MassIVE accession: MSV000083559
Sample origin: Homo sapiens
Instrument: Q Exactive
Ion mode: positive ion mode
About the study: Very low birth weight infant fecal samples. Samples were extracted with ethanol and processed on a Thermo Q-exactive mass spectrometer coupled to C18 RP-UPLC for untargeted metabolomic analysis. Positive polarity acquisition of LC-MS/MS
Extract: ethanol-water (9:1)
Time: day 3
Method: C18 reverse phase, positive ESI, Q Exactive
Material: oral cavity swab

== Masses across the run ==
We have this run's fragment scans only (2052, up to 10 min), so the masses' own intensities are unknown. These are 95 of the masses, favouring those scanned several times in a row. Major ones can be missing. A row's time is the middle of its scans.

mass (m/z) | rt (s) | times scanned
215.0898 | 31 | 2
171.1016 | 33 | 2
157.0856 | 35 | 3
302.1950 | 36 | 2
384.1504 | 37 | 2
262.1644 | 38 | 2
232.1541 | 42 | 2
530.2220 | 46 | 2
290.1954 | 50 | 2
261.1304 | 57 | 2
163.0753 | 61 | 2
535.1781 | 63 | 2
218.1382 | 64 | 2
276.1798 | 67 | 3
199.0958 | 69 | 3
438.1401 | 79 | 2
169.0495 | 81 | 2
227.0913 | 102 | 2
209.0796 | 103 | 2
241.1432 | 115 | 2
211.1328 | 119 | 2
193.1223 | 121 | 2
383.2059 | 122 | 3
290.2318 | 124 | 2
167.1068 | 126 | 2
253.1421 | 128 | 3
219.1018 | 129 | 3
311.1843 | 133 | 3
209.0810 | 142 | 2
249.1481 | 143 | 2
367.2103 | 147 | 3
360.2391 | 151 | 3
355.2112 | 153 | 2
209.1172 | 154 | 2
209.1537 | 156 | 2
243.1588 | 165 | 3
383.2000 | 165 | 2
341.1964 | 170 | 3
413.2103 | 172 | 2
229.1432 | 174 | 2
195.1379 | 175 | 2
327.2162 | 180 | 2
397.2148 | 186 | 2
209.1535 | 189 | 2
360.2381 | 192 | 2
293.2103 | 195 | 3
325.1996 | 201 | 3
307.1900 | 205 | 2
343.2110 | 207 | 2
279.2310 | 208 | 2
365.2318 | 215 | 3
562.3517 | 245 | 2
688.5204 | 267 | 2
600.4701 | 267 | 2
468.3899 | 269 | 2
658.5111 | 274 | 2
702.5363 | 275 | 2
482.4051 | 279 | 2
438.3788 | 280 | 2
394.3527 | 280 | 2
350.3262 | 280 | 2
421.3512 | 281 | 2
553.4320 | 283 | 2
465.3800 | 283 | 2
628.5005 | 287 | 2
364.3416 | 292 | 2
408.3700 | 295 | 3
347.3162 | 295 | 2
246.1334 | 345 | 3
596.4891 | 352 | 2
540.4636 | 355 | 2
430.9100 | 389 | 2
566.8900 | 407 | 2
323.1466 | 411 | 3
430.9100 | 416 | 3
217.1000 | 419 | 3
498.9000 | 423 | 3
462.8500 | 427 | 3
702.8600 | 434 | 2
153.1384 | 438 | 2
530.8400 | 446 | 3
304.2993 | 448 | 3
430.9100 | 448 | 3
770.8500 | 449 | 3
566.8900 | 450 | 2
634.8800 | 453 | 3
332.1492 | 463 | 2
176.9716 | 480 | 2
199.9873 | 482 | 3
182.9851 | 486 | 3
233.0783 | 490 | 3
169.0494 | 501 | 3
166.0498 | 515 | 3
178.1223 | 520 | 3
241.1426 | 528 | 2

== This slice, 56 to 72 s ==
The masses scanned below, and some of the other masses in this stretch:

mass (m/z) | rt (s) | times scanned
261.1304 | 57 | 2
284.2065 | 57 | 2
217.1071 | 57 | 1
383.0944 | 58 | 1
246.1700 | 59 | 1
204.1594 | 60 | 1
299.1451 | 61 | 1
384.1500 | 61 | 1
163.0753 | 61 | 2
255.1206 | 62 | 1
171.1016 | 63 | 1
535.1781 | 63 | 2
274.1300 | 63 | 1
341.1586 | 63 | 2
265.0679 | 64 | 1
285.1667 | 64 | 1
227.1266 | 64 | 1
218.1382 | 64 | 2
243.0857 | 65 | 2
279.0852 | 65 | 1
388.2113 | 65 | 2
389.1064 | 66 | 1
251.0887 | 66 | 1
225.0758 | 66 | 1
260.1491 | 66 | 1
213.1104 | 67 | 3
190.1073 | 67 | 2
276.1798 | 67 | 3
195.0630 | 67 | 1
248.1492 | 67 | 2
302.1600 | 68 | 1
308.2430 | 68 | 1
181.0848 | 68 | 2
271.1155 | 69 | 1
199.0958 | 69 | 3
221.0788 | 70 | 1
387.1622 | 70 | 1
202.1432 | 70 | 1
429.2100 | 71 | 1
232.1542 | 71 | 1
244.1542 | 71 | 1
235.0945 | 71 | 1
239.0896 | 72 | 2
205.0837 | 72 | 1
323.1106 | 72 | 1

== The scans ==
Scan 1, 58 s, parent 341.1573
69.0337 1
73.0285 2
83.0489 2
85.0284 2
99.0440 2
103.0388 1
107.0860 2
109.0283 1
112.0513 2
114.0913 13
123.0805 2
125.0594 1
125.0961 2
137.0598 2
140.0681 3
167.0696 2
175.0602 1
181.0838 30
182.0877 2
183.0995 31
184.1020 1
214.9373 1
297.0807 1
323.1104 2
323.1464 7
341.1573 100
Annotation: Mass differences fit H2O to 323.1464. By mass alone: 85.0284 C4H5O2+, 73.0285 C3H5O2+.

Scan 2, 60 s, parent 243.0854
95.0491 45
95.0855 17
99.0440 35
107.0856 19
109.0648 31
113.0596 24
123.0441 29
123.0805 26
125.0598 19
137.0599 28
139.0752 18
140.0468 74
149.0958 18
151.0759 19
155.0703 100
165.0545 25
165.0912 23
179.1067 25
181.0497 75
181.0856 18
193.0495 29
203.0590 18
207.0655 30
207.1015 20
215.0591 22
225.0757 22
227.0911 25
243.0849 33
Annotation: Tentatively 2,3-dihydroxy-1-(4-hydroxy-3,5-dimethoxyphenyl)propan-1-one, COc1cc(C(=O)C(O)CO)cc(OC)c1O (C11H14O6, [M+H]+). Confidence 0.56.
Peak assignments:
  95.0491 C6H7O+
  95.0855 C7H11+
  99.0440 C5H7O2+
  107.0856 C8H11+
  109.0648 C7H9O+
  113.0596 C6H9O2+
  123.0441 C7H7O2+
  125.0598 C7H9O2+
  137.0599 C8H9O2+
  139.0752 C8H11O2+
  151.0759 C9H11O2+ loss of C2H4O4
  155.0703 C8H11O3+ loss of C3H4O3
  165.0545 C9H9O3+ loss of C2H6O3
  165.0912 C10H13O2+ loss of CH2O4
  181.0497 C9H9O4+ loss of C2H6O2
  181.0856 C10H13O3+ loss of CH2O3
  193.0495 C10H9O4+
  207.0655 C11H11O4+ loss of 2 H2O
  225.0757 C11H13O5+ loss of H2O
  243.0849 C11H15O6+ precursor
Candidates for C11H14O6 [M+H]+, with the chance of each:
  0.56 2,3-dihydroxy-1-(4-hydroxy-3,5-dimethoxyphenyl)propan-1-one, COc1cc(C(=O)C(O)CO)cc(OC)c1O
  0.03 methyl 2-hydroxy-2-(4-hydroxy-3,5-dimethoxyphenyl)acetate, COC(=O)C(O)c1cc(OC)c(O)c(OC)c1
  0.41 something else

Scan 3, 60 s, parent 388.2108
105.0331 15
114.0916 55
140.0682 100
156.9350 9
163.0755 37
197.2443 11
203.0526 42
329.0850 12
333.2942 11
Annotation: Ion formula probably C22H30NO5+. A better scan would help confirm this.

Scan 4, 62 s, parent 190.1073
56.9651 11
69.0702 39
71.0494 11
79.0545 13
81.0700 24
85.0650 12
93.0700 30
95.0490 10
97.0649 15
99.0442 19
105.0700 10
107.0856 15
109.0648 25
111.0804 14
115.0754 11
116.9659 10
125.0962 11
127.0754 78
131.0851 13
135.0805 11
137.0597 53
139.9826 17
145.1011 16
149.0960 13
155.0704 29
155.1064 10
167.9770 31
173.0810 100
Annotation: Ion C8H16NO4+, likely [M+NH4]+ of C8H12O4; structure open. A better scan would help confirm this. Confidence 0.91.
Peak assignments:
  69.0702 C5H9+
  71.0494 C4H7O+
  79.0545 C6H7+
  81.0700 C6H9+
  85.0650 C5H9O+
  93.0700 C7H9+
  95.0490 C6H7O+
  97.0649 C6H9O+ loss of C2H7NO3
  99.0442 C5H7O2+ loss of C3H9NO2
  109.0648 C7H9O+
  111.0804 C7H11O+ loss of CH5NO3
  115.0754 C6H11O2+ loss of C2H5NO2
  127.0754 C7H11O2+ loss of CH5NO2
  137.0597 C8H9O2+ loss of 2 H2O + NH3
  155.0704 C8H11O3+ loss of H2O + NH3
  173.0810 C8H13O4+ loss of NH3

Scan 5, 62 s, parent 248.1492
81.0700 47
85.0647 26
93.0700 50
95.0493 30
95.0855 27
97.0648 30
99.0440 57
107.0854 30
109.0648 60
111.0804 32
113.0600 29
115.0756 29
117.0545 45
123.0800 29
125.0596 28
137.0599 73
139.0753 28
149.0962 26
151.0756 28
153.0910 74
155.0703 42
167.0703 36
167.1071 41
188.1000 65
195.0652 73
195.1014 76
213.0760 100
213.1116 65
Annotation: Ion C11H22NO5+, likely [M+NH4]+ of C11H18O5; structure open. Confidence 0.88.
Peak assignments:
  81.0700 C6H9+
  85.0647 C5H9O+
  93.0700 C7H9+
  95.0493 C6H7O+
  95.0855 C7H11+
  97.0648 C6H9O+
  99.0440 C5H7O2+
  107.0854 C8H11+
  109.0648 C7H9O+
  111.0804 C7H11O+
  113.0600 C6H9O2+
  115.0756 C6H11O2+
  117.0545 C5H9O3+
  125.0596 C7H9O2+
  137.0599 C8H9O2+
  139.0753 C8H11O2+
  151.0756 C9H11O2+
  153.0910 C9H13O2+
  155.0703 C8H11O3+
  167.0703 C9H11O3+
  167.1071 C10H15O2+
  195.1014 C11H15O3+ loss of 2 H2O + NH3
  213.1116 C11H17O4+ loss of H2O + NH3

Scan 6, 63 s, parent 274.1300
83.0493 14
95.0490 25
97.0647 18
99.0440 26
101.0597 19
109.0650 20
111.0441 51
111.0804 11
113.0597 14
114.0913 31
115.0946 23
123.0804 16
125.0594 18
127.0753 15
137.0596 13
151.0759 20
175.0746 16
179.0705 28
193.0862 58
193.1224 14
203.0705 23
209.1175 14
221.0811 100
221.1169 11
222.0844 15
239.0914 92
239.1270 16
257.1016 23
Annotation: Composition C12H20NO6+; not identified further. Confidence 1.00.
Peak assignments:
  83.0493 C5H7O+
  95.0490 C6H7O+
  97.0647 C6H9O+
  99.0440 C5H7O2+
  101.0597 C5H9O2+
  109.0650 C7H9O+
  111.0441 C6H7O2+
  111.0804 C7H11O+
  113.0597 C6H9O2+
  125.0594 C7H9O2+
  127.0753 C7H11O2+
  137.0596 C8H9O2+
  151.0759 C9H11O2+
  175.0746 C11H11O2+
  179.0705 C10H11O3+
  193.0862 C11H13O3+
  203.0705 C12H11O3+
  221.0811 C12H13O4+ loss of 2 H2O + NH3
  239.0914 C12H15O5+ loss of H2O + NH3
  257.1016 C12H17O6+ loss of NH3

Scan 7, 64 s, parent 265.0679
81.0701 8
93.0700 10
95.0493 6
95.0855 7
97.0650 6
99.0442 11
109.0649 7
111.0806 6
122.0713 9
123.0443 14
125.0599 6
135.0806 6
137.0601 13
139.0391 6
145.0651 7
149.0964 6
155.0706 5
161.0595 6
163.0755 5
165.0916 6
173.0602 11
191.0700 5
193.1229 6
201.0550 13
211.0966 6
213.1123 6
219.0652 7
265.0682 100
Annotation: Appears at about the same time as scan 2, and together they fit one molecule, C11H14O6, as [M+H]+ there and [M+Na]+ here. The ion is then C11H14NaO6+.
Peak assignments:
  81.0701 C6H9+
  93.0700 C7H9+
  95.0493 C6H7O+
  95.0855 C7H11+
  97.0650 C6H9O+
  99.0442 C5H7O2+
  109.0649 C7H9O+
  111.0806 C7H11O+
  123.0443 C7H7O2+
  125.0599 C7H9O2+
  137.0601 C8H9O2+
  139.0391 C7H7O3+
  145.0651 C10H9O+
  155.0706 C8H11O3+
  161.0595 C10H9O2+
  163.0755 C10H11O2+
  173.0602 C11H9O2+
  191.0700 C11H11O3+
  265.0682 C11H14NaO6+ precursor

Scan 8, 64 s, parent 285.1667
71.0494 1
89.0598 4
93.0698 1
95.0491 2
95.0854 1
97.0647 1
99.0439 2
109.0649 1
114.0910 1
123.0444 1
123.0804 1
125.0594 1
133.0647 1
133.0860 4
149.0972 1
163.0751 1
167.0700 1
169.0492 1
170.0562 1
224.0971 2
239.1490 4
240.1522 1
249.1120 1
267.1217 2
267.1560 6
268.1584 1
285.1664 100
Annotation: Mass differences fit H2O to 267.1560. By mass alone: 93.0698 C7H9+, 89.0598 C4H9O2+. Possible markers: 89.0598 (polyethylene glycol unit).

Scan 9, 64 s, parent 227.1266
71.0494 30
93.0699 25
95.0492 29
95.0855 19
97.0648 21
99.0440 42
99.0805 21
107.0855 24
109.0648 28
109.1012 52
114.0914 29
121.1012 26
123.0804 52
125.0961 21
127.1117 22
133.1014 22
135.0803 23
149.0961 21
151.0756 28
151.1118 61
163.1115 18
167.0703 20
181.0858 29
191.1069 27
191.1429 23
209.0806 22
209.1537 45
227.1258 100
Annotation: Ion C12H19O4+, likely [M+H]+ of C12H18O4; structure open. Confidence 0.87.
Peak assignments:
  71.0494 C4H7O+
  93.0699 C7H9+
  95.0492 C6H7O+
  95.0855 C7H11+
  97.0648 C6H9O+
  99.0440 C5H7O2+
  99.0805 C6H11O+
  107.0855 C8H11+
  109.0648 C7H9O+
  109.1012 C8H13+
  127.1117 C8H15O+
  151.0756 C9H11O2+ loss of C3H8O2
  151.1118 C10H15O+ loss of C2H4O3
  163.1115 C11H15O+ loss of CH2O2 + H2O
  167.0703 C9H11O3+ loss of C3H8O
  181.0858 C10H13O3+ loss of C2H6O
  191.1069 C12H15O2+ loss of 2 H2O
  227.1258 C12H19O4+ precursor

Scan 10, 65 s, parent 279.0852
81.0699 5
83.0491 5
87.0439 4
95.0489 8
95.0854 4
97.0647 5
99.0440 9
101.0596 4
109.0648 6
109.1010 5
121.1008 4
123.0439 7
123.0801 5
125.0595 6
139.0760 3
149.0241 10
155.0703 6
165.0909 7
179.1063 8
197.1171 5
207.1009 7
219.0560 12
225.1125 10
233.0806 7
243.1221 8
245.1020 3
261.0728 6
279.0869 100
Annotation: Ion C14H15O6+, likely [M+H]+ of C14H14O6; structure open. A better scan would help confirm this. Confidence 0.71.
Peak assignments:
  81.0699 C6H9+
  83.0491 C5H7O+
  87.0439 C4H7O2+
  95.0489 C6H7O+
  95.0854 C7H11+
  97.0647 C6H9O+
  99.0440 C5H7O2+
  101.0596 C5H9O2+
  109.0648 C7H9O+
  123.0439 C7H7O2+
  125.0595 C7H9O2+
  139.0760 C8H11O2+
  149.0241 C8H5O3+
  155.0703 C8H11O3+
  165.0909 C10H13O2+
  179.1063 C11H15O2+ loss of C3O4
  207.1009 C12H15O3+ loss of C2O3
  233.0806 C13H13O4+ loss of CH2O2
  279.0869 C14H15O6+ precursor

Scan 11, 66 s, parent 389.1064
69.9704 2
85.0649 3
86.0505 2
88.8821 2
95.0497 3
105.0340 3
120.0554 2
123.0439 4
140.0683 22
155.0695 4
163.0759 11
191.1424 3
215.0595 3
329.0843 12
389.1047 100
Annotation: Ion C14H22NaO11+, likely [M+Na]+ of C14H22O11; structure open. Another ion of the same compound would help confirm this. Confidence 0.91.
Peak assignments:
  85.0649 C5H9O+
  95.0497 C6H7O+
  105.0340 C7H5O+
  123.0439 C7H7O2+
  155.0695 C8H11O3+
  163.0759 C10H11O2+
  329.0843 C12H18NaO9+ loss of C2H4O2
  389.1047 C14H22NaO11+ precursor

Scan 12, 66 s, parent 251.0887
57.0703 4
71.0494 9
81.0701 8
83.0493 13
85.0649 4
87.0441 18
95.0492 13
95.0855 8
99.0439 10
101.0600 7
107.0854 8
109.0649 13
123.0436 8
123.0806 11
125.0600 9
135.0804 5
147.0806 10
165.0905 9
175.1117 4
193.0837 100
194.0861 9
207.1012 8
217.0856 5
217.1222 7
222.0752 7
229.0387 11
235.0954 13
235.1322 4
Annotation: Ion formula probably C11H16NaO5+. Confidence 0.59.
Peak assignments:
  57.0703 C4H9+
  71.0494 C4H7O+
  81.0701 C6H9+
  83.0493 C5H7O+
  85.0649 C5H9O+
  87.0441 C4H7O2+
  95.0492 C6H7O+
  95.0855 C7H11+
  99.0439 C5H7O2+
  101.0600 C5H9O2+
  107.0854 C8H11+
  109.0649 C7H9O+
  123.0436 C7H7O2+
  125.0600 C7H9O2+
  147.0806 C10H11O+
  165.0905 C10H13O2+ loss of CH3NaO3
  193.0837 C9H14NaO3+ loss of C2H2O2

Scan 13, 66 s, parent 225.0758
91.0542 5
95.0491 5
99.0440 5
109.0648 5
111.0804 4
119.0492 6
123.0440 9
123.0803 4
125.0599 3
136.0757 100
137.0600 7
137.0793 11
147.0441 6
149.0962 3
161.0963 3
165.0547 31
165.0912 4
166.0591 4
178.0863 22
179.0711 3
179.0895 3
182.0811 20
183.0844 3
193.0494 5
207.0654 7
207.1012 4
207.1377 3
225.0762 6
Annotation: Ion formula probably C11H13O5+. Some main peaks are unassigned, so the spectrum may be mixed.

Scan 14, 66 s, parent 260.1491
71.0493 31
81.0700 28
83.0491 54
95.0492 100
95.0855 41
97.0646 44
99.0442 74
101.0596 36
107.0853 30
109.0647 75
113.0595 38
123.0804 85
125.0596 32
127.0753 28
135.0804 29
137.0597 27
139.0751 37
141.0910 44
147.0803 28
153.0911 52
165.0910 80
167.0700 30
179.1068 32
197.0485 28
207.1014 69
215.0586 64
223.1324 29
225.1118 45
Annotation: Ion C12H22NO5+, likely [M+NH4]+ of C12H18O5; structure open. Confidence 0.87.
Peak assignments:
  71.0493 C4H7O+
  81.0700 C6H9+
  83.0491 C5H7O+
  95.0492 C6H7O+
  95.0855 C7H11+
  97.0646 C6H9O+
  99.0442 C5H7O2+
  101.0596 C5H9O2+
  107.0853 C8H11+
  109.0647 C7H9O+
  113.0595 C6H9O2+
  125.0596 C7H9O2+
  127.0753 C7H11O2+
  137.0597 C8H9O2+
  139.0751 C8H11O2+
  141.0910 C8H13O2+
  147.0803 C10H11O+
  153.0911 C9H13O2+
  165.0910 C10H13O2+
  167.0700 C9H11O3+
  179.1068 C11H15O2+
  207.1014 C12H15O3+ loss of 2 H2O + NH3
  225.1118 C12H17O4+ loss of H2O + NH3

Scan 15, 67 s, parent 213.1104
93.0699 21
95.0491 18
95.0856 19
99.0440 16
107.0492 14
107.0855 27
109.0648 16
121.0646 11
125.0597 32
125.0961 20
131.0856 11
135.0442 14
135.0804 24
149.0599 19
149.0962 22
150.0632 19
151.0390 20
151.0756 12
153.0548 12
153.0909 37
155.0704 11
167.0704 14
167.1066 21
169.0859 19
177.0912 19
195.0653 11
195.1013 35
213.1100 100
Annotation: Ion formula probably C11H17O4+. Confidence 0.59.
Peak assignments:
  93.0699 C7H9+
  95.0491 C6H7O+
  95.0856 C7H11+
  99.0440 C5H7O2+
  107.0492 C7H7O+
  107.0855 C8H11+
  109.0648 C7H9O+
  121.0646 C8H9O+ loss of C3H8O3
  125.0597 C7H9O2+ loss of C4H8O2
  131.0856 C10H11+
  135.0442 C8H7O2+
  149.0599 C9H9O2+
  151.0390 C8H7O3+
  151.0756 C9H11O2+ loss of C2H6O2
  153.0548 C8H9O3+ loss of C3H8O
  153.0909 C9H13O2+ loss of C2H4O2
  155.0704 C8H11O3+ loss of C3H6O
  167.0704 C9H11O3+ loss of C2H6O
  167.1066 C10H15O2+ loss of CH2O2
  169.0859 C9H13O3+ loss of C2H4O
  177.0912 C11H13O2+ loss of 2 H2O
  195.1013 C11H15O3+ loss of H2O
  213.1100 C11H17O4+ precursor

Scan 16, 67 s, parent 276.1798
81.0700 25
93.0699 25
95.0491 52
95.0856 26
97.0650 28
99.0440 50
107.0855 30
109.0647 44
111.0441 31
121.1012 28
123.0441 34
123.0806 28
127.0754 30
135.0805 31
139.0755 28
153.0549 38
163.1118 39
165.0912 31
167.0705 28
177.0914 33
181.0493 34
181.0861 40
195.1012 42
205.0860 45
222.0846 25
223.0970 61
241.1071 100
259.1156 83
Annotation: Composition C13H26NO5+; not identified further. Another ion of the same compound would help confirm this. Confidence 0.92.
Peak assignments:
  81.0700 C6H9+
  93.0699 C7H9+
  95.0491 C6H7O+
  95.0856 C7H11+
  97.0650 C6H9O+
  99.0440 C5H7O2+
  107.0855 C8H11+
  109.0647 C7H9O+
  111.0441 C6H7O2+
  123.0441 C7H7O2+
  127.0754 C7H11O2+
  139.0755 C8H11O2+
  163.1118 C11H15O+
  165.0912 C10H13O2+
  177.0914 C11H13O2+
  181.0861 C10H13O3+
  195.1012 C11H15O3+

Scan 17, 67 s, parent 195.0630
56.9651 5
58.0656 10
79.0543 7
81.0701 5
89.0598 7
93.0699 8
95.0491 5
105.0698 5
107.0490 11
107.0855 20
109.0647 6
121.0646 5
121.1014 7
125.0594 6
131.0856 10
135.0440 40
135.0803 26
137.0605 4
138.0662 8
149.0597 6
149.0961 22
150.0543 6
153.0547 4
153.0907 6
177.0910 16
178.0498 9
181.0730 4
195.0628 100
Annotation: Appears at about the same time as scan 4, and the two masses fit one molecule, C8H12O4, as [M+NH4]+ there and [M+Na]+ here. That would make the ion C8H12NaO4+.
Peak assignments:
  79.0543 C6H7+
  81.0701 C6H9+
  89.0598 C4H9O2+
  93.0699 C7H9+
  95.0491 C6H7O+
  107.0490 C7H7O+
  109.0647 C7H9O+ loss of CH3NaO3
  121.0646 C8H9O+
  125.0594 C7H9O2+ loss of CH3NaO2
  135.0440 C8H7O2+
  137.0605 C8H9O2+
  153.0547 C8H9O3+
  195.0628 C8H12NaO4+ precursor

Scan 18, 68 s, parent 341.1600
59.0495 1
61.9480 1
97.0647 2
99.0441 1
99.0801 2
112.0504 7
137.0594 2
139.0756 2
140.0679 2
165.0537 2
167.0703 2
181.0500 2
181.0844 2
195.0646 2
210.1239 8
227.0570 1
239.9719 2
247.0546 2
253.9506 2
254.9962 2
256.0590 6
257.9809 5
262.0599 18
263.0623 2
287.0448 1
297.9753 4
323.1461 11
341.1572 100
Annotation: By mass alone: 59.0495 C3H7O+.

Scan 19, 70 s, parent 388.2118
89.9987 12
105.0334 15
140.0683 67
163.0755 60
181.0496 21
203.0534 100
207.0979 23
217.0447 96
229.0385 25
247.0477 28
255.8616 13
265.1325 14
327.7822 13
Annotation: Ion formula probably C22H30NO5+. A better scan would help confirm this.

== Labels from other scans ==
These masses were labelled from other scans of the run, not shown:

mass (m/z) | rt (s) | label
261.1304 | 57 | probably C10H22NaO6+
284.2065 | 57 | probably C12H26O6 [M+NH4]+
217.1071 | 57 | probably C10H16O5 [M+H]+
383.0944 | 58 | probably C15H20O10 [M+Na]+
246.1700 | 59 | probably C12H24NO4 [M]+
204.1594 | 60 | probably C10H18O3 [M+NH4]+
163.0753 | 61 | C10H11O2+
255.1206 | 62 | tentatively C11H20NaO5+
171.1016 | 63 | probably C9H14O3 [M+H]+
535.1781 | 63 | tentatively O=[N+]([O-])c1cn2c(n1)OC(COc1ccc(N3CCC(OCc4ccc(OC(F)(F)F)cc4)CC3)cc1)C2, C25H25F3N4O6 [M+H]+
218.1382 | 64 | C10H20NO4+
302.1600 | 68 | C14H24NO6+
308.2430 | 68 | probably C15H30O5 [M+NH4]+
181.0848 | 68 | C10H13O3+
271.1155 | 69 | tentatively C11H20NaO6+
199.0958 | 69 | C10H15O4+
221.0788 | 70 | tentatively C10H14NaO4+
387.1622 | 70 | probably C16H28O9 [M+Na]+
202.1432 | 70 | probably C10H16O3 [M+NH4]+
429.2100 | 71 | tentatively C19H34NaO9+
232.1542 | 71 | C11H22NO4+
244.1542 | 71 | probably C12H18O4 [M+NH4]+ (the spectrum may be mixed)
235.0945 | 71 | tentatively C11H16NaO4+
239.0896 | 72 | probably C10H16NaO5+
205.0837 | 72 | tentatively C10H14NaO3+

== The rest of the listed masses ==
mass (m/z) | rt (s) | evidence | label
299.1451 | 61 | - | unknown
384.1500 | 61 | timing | probably [M+NH4]+ of the molecule that gives 389.1064 (C14H22O11)
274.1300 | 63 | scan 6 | C12H20NO6+
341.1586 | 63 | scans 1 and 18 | unknown
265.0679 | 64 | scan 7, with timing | probably [M+Na]+ of the molecule that gives 243.0857 (C11H14O6)
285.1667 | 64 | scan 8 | unknown
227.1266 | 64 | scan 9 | probably C12H18O4 [M+H]+
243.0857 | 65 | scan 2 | tentatively 2,3-dihydroxy-1-(4-hydroxy-3,5-dimethoxyphenyl)propan-1-one, C11H14O6 [M+H]+
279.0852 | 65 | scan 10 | probably C14H14O6 [M+H]+
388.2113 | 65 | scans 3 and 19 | tentatively C22H30NO5+
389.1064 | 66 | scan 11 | probably C14H22O11 [M+Na]+
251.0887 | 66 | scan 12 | tentatively C11H16NaO5+
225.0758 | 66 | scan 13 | tentatively C11H13O5+ (the spectrum may be mixed)
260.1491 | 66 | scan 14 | probably C12H18O5 [M+NH4]+
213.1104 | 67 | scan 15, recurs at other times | tentatively C11H17O4+ (perhaps background, or a peak's tail)
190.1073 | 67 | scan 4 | probably C8H12O4 [M+NH4]+
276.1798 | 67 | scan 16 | probably C13H26NO5+
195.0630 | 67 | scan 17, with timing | probably [M+Na]+ of the molecule that gives 190.1073 (C8H12O4)
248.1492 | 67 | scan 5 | probably C11H18O5 [M+NH4]+
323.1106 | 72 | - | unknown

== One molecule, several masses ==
- At 65 s, 2 masses probably come from one molecule, tentatively 2,3-dihydroxy-1-(4-hydroxy-3,5-dimethoxyphenyl)propan-1-one (C11H14O6): 243.0857 [M+H]+ and 265.0679 [M+Na]+.
- At 66 s, 2 masses probably come from one molecule, C14H22O11: 389.1064 [M+Na]+ and 384.1500 [M+NH4]+.
- At 67 s, 2 masses probably come from one molecule, C8H12O4: 190.1073 [M+NH4]+ and 195.0630 [M+Na]+.